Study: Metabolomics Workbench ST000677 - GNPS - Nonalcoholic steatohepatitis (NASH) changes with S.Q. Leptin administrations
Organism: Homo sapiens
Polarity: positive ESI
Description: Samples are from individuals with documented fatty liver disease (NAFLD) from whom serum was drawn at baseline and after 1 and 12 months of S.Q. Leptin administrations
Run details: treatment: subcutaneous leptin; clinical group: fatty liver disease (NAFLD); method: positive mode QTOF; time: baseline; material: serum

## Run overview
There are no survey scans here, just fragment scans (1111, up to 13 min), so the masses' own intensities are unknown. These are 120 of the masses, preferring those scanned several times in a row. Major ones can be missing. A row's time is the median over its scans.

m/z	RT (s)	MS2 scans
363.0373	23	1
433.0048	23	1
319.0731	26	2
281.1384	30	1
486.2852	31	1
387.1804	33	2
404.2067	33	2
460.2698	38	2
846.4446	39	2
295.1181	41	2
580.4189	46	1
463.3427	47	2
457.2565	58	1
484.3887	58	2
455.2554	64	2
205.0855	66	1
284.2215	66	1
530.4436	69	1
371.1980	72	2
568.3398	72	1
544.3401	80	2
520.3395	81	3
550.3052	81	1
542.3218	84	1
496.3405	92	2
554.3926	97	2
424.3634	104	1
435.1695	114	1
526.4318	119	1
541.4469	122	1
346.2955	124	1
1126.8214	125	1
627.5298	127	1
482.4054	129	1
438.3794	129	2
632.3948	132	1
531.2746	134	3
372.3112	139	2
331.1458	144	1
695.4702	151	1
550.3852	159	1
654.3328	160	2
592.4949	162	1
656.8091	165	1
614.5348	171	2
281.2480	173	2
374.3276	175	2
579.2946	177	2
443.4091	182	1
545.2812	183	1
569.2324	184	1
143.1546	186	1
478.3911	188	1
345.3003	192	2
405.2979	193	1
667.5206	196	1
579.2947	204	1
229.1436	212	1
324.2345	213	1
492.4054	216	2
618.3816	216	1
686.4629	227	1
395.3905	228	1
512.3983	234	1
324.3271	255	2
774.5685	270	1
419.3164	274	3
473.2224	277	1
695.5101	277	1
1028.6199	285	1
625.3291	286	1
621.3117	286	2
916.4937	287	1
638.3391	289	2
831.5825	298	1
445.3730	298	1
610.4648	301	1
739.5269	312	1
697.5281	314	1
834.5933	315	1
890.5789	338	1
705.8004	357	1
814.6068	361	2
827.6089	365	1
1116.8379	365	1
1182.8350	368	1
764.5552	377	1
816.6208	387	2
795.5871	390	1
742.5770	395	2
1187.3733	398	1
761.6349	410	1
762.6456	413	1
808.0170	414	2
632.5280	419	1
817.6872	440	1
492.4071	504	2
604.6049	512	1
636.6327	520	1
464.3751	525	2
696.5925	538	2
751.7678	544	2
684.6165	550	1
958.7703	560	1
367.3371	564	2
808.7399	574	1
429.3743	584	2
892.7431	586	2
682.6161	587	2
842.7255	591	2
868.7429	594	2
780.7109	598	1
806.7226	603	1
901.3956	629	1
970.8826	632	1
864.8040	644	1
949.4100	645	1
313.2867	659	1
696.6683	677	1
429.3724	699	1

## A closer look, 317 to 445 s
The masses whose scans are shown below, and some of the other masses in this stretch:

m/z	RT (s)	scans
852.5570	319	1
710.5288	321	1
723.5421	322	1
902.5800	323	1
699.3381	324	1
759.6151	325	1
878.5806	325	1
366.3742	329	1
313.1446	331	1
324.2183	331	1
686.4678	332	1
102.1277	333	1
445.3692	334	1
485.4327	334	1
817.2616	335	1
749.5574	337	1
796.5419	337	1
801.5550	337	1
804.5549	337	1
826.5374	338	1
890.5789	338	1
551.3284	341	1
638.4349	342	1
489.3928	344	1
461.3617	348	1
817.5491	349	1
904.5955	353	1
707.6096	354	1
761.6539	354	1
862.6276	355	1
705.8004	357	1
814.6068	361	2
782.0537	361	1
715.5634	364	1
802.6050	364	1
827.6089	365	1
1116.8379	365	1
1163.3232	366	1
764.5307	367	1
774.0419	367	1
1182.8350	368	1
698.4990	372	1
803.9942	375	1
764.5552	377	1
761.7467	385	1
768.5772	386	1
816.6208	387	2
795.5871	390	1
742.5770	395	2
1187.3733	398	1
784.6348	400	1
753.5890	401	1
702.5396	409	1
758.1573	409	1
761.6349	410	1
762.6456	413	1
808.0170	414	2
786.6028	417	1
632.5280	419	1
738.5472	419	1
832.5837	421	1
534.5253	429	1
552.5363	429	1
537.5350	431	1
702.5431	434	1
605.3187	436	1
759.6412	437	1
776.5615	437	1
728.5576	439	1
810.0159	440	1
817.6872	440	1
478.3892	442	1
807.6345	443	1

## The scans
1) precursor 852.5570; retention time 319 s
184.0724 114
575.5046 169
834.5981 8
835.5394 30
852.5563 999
Fragment formulas: 835.5394 C43H80O13P+, 575.5046 C37H67O4+, 184.0724 C5H15NO4P+. The ion is C43H83NO13P+. Class: Glycerophospholipids.

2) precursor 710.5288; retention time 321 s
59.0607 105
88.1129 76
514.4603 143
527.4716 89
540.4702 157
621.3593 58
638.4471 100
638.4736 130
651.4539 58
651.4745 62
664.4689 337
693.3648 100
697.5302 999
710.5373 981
By mass alone: 88.1129 C5H14N+, 59.0607 C2H7N2+.

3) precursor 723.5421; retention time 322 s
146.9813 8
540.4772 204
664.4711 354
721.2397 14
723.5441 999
Ion C39H77N2NaO6P+, likely [M+Na]+ of C39H77N2O6P; structure open. Class: Sphingolipids.

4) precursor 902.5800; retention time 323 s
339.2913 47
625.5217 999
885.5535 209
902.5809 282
Ion C47H85NO13P+, likely [M+NH4]+ of C47H81O13P; structure open. Class: Glycerophospholipids.

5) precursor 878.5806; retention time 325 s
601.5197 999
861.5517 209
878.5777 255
Fragment formulas: 861.5517 C45H82O13P+, 601.5197 C39H69O4+. Ion C45H85NO13P+, likely [M+NH4]+ of C45H81O13P; structure open.

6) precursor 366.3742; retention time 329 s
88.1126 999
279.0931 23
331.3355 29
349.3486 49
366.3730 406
Tentatively N-pentylnonadec-9-enamide, CCCCCCCCCC=CCCCCCCCC(=O)NCCCCC or a related isomer (C24H47NO, [M+H]+).
Possible structures for C24H47NO [M+H]+ (probability): N-pentylnonadec-9-enamide, CCCCCCCCCC=CCCCCCCCC(=O)NCCCCC, p=16%; none of these, p=84%

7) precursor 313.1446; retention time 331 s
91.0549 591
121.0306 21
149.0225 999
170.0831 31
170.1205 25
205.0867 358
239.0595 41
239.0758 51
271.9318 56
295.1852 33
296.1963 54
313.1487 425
Likely Benzyl butyl phthalate, CCCCOC(=O)c1ccccc1C(=O)OCc1ccccc1 or a close isomer (C19H20O4, [M+H]+).
Possible structures for C19H20O4 [M+H]+ (probability): Benzyl butyl phthalate, CCCCOC(=O)c1ccccc1C(=O)OCc1ccccc1, p=45%; none of these, p=55%

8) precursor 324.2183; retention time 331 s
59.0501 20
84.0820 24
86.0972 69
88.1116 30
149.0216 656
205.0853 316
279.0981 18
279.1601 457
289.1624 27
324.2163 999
Tentative composition C18H30NO4+. This spectrum alone may not be enough to confirm it.

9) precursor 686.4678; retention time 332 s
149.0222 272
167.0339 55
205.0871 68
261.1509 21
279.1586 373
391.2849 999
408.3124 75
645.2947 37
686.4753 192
Tentative composition C40H64NO8+. This ion alone may not settle the call.

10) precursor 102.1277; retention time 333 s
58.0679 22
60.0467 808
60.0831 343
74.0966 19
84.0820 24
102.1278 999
Tentative composition C6H16N+.

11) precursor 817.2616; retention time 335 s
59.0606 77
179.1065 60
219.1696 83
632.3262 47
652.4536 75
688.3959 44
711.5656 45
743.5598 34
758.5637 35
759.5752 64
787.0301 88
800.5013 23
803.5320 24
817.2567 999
By mass alone: 59.0606 C2H7N2+.

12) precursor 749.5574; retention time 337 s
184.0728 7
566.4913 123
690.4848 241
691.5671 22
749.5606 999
Ion C41H79N2NaO6P+, likely [M+Na]+ of C41H79N2O6P; structure open.

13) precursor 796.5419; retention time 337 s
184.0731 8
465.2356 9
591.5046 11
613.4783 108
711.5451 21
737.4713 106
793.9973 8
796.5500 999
Assigned product ions: 737.4713 C39H71NaO9P+, 465.2356 C23H39NaO6P+. [M+Na]+ of PC 34:2;O, C42H80NO9P.

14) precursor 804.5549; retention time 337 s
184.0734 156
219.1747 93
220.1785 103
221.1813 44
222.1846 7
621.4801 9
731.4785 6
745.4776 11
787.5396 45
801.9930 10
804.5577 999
Likely the lipid PC 38:7 (C46H78NO8P, [M+H]+). This ion alone may not settle the call.

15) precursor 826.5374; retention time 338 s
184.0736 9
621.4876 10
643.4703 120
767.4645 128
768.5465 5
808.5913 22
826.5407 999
Elutes with scan 14, and the two masses fit one molecule, C46H78NO8P, as [M+H]+ there and [M+Na]+ here. The ion is then C46H78NNaO8P+.

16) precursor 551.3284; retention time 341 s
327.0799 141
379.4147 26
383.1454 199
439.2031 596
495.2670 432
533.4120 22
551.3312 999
Tentatively bis(2,4-ditert-butylphenyl) phenyl phosphate, CC(C)(C)c1ccc(OP(=O)(Oc2ccccc2)Oc2ccc(C(C)(C)C)cc2C(C)(C)C)c(C(C)(C)C)c1 (C34H47O4P, [M+H]+). Class: Organic phosphoric acids and derivatives.
Possible structures for C34H47O4P [M+H]+ (probability): bis(2,4-ditert-butylphenyl) phenyl phosphate, CC(C)(C)c1ccc(OP(=O)(Oc2ccccc2)Oc2ccc(C(C)(C)C)cc2C(C)(C)C)c(C(C)(C)C)c1, p=55%; none of these, p=45%

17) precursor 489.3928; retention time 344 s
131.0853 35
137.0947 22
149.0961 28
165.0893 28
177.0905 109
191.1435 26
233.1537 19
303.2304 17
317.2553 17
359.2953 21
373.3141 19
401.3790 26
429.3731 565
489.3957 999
Tentative composition C31H53O4+.

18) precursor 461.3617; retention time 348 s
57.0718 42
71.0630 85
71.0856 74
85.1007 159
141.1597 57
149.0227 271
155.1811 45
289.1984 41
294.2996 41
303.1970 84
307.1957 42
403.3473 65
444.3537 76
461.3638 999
Tentative composition C29H49O4+.

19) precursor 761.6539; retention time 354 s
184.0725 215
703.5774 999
Assigned ions: 703.5774 C39H80N2O6P+, 184.0725 C5H15NO4P+. Likely the lipid SM 38:0;O2 (C43H89N2O6P, [M+H]+).

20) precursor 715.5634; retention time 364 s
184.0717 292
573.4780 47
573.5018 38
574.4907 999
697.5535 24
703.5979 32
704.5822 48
Tentative formulas, best first: C43H75N2O6+, score 0.11.

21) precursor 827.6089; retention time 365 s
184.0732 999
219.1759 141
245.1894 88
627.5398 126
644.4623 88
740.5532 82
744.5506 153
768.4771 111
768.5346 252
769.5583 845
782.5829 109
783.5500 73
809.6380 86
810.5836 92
Precursor loses CH3NO to 782.5829, C3H9N to 768.5346.

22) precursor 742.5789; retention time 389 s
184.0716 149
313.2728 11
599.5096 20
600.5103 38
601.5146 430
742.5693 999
Tentative formulas, best first: C42H81NO7P+, score 0.30.

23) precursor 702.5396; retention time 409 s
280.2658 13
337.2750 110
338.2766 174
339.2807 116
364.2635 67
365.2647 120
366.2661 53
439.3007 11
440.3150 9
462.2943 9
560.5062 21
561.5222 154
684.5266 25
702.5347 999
Precursor loses H2O to 684.5266, C2H8NO4P to 561.5222.

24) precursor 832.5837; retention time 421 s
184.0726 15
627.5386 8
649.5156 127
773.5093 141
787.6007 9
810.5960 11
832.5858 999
Peaks explained: 773.5093 C43H75NaO8P+, 627.5386 C41H71O4+. Ion C46H84NNaO8P+, likely [M+Na]+ of C46H84NO8P; structure open. Class: Glycerophospholipids.

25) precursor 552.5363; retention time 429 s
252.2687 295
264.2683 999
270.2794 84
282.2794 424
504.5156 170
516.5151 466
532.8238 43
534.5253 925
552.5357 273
Assigned ions: 534.5253 C35H68NO2+, 516.5151 C35H66NO+, 282.2794 C18H36NO+, 264.2683 C18H34N+. Fragments are those of a ceramide. Mass fits Cer 18:1;O2/17:0, C35H69NO3, as [M+H]+. Double-bond positions are not determined.

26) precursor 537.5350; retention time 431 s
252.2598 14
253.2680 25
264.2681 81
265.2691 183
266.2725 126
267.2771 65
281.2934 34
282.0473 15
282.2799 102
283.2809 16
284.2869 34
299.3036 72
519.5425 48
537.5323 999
Fragment formulas: 299.3036 C18H39N2O+, 282.2799 C18H36NO+, 267.2771 C17H35N2+, 264.2681 C18H34N+. Tentative composition C34H69N2O2+.
Possible structures for C34H68N2O2 [M+H]+ (probability): N-(1-amino-3-hydroxyoctadec-4-en-2-yl)hexadecanamide, CCCCCCCCCCCCCC=CC(O)C(CN)NC(=O)CCCCCCCCCCCCCCC, p=20%; none of these, p=80%

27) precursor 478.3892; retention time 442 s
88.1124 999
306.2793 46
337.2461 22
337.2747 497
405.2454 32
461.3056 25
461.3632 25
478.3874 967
Tentative composition C29H52NO4+. Class: Steroids and steroid derivatives. A better scan would help confirm this.

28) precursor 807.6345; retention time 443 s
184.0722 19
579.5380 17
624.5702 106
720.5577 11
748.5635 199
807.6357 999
Likely the lipid SM 40:2;O2 (C45H89N2O6P, [M+Na]+). A better scan would help confirm this.

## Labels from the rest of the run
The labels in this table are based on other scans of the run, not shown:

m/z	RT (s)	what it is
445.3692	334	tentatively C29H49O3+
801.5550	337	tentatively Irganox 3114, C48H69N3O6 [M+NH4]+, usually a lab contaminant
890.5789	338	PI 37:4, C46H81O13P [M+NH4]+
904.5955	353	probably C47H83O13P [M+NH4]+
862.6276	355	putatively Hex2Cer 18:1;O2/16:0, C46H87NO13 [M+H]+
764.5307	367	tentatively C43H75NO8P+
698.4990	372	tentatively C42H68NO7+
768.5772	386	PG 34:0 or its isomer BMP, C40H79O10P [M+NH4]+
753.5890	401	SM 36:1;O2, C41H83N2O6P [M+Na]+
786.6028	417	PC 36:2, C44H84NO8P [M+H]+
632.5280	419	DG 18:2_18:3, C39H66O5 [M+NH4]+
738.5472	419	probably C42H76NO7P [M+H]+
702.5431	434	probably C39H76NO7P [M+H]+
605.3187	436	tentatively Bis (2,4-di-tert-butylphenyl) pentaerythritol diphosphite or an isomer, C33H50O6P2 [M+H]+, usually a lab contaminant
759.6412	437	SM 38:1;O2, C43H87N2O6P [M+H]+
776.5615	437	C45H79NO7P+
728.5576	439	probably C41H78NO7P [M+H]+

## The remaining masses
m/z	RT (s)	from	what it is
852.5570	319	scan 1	C43H83NO13P+
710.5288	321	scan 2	unknown
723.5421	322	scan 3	probably C39H77N2O6P [M+Na]+
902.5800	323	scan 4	probably C47H81O13P [M+NH4]+
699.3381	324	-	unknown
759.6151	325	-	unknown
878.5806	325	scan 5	probably C45H81O13P [M+NH4]+
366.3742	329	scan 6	tentatively N-pentylnonadec-9-enamide or an isomer, C24H47NO [M+H]+
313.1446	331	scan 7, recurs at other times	likely Benzyl butyl phthalate or an isomer, C19H20O4 [M+H]+, usually a lab contaminant (perhaps background, or a peak's tail)
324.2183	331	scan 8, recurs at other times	tentatively C18H30NO4+ (perhaps background, or a peak's tail)
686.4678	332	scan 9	tentatively C40H64NO8+
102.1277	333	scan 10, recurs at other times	tentatively C6H16N+ (perhaps background, or a peak's tail)
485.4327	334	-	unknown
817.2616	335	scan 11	unknown
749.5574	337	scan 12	probably C41H79N2O6P [M+Na]+
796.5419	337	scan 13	PC 34:2;O, C42H80NO9P [M+Na]+
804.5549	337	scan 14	likely PC 38:7, C46H78NO8P [M+H]+
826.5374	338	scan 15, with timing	probably [M+Na]+ of the molecule that gives 804.5549 (likely PC 38:7)
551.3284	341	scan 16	tentatively bis(2,4-ditert-butylphenyl) phenyl phosphate, C34H47O4P [M+H]+, usually a lab contaminant
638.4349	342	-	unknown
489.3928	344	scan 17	tentatively C31H53O4+
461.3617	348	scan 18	tentatively C29H49O4+
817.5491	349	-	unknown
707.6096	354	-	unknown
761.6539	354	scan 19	likely SM 38:0;O2, C43H89N2O6P [M+H]+
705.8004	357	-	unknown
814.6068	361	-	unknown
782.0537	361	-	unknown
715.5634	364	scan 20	unknown
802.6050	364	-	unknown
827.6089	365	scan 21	unknown
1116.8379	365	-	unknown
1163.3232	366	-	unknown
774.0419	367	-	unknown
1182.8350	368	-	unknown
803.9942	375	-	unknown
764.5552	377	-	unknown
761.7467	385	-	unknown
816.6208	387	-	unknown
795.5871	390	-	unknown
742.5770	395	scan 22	unknown
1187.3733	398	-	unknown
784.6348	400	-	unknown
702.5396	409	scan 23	unknown
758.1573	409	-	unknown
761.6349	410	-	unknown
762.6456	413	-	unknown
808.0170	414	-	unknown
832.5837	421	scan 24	probably C46H84NO8P [M+Na]+
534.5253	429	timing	probably [M+H-H2O]+ of the molecule that gives 552.5363 (Cer 18:1;O2/17:0)
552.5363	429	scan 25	Cer 18:1;O2/17:0, C35H69NO3 [M+H]+
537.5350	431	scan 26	tentatively C34H69N2O2+
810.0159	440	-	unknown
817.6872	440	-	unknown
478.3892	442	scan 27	tentatively C29H52NO4+
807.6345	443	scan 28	likely SM 40:2;O2, C45H89N2O6P [M+Na]+

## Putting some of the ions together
- At 337 s, 2 masses probably come from one molecule, likely PC 38:7 (C46H78NO8P): 804.5549 [M+H]+ and 826.5374 [M+Na]+.
- At 429 s, 2 masses probably come from one molecule, Cer 18:1;O2/17:0 (C35H69NO3): 552.5363 [M+H]+ and 534.5253 [M+H-H2O]+.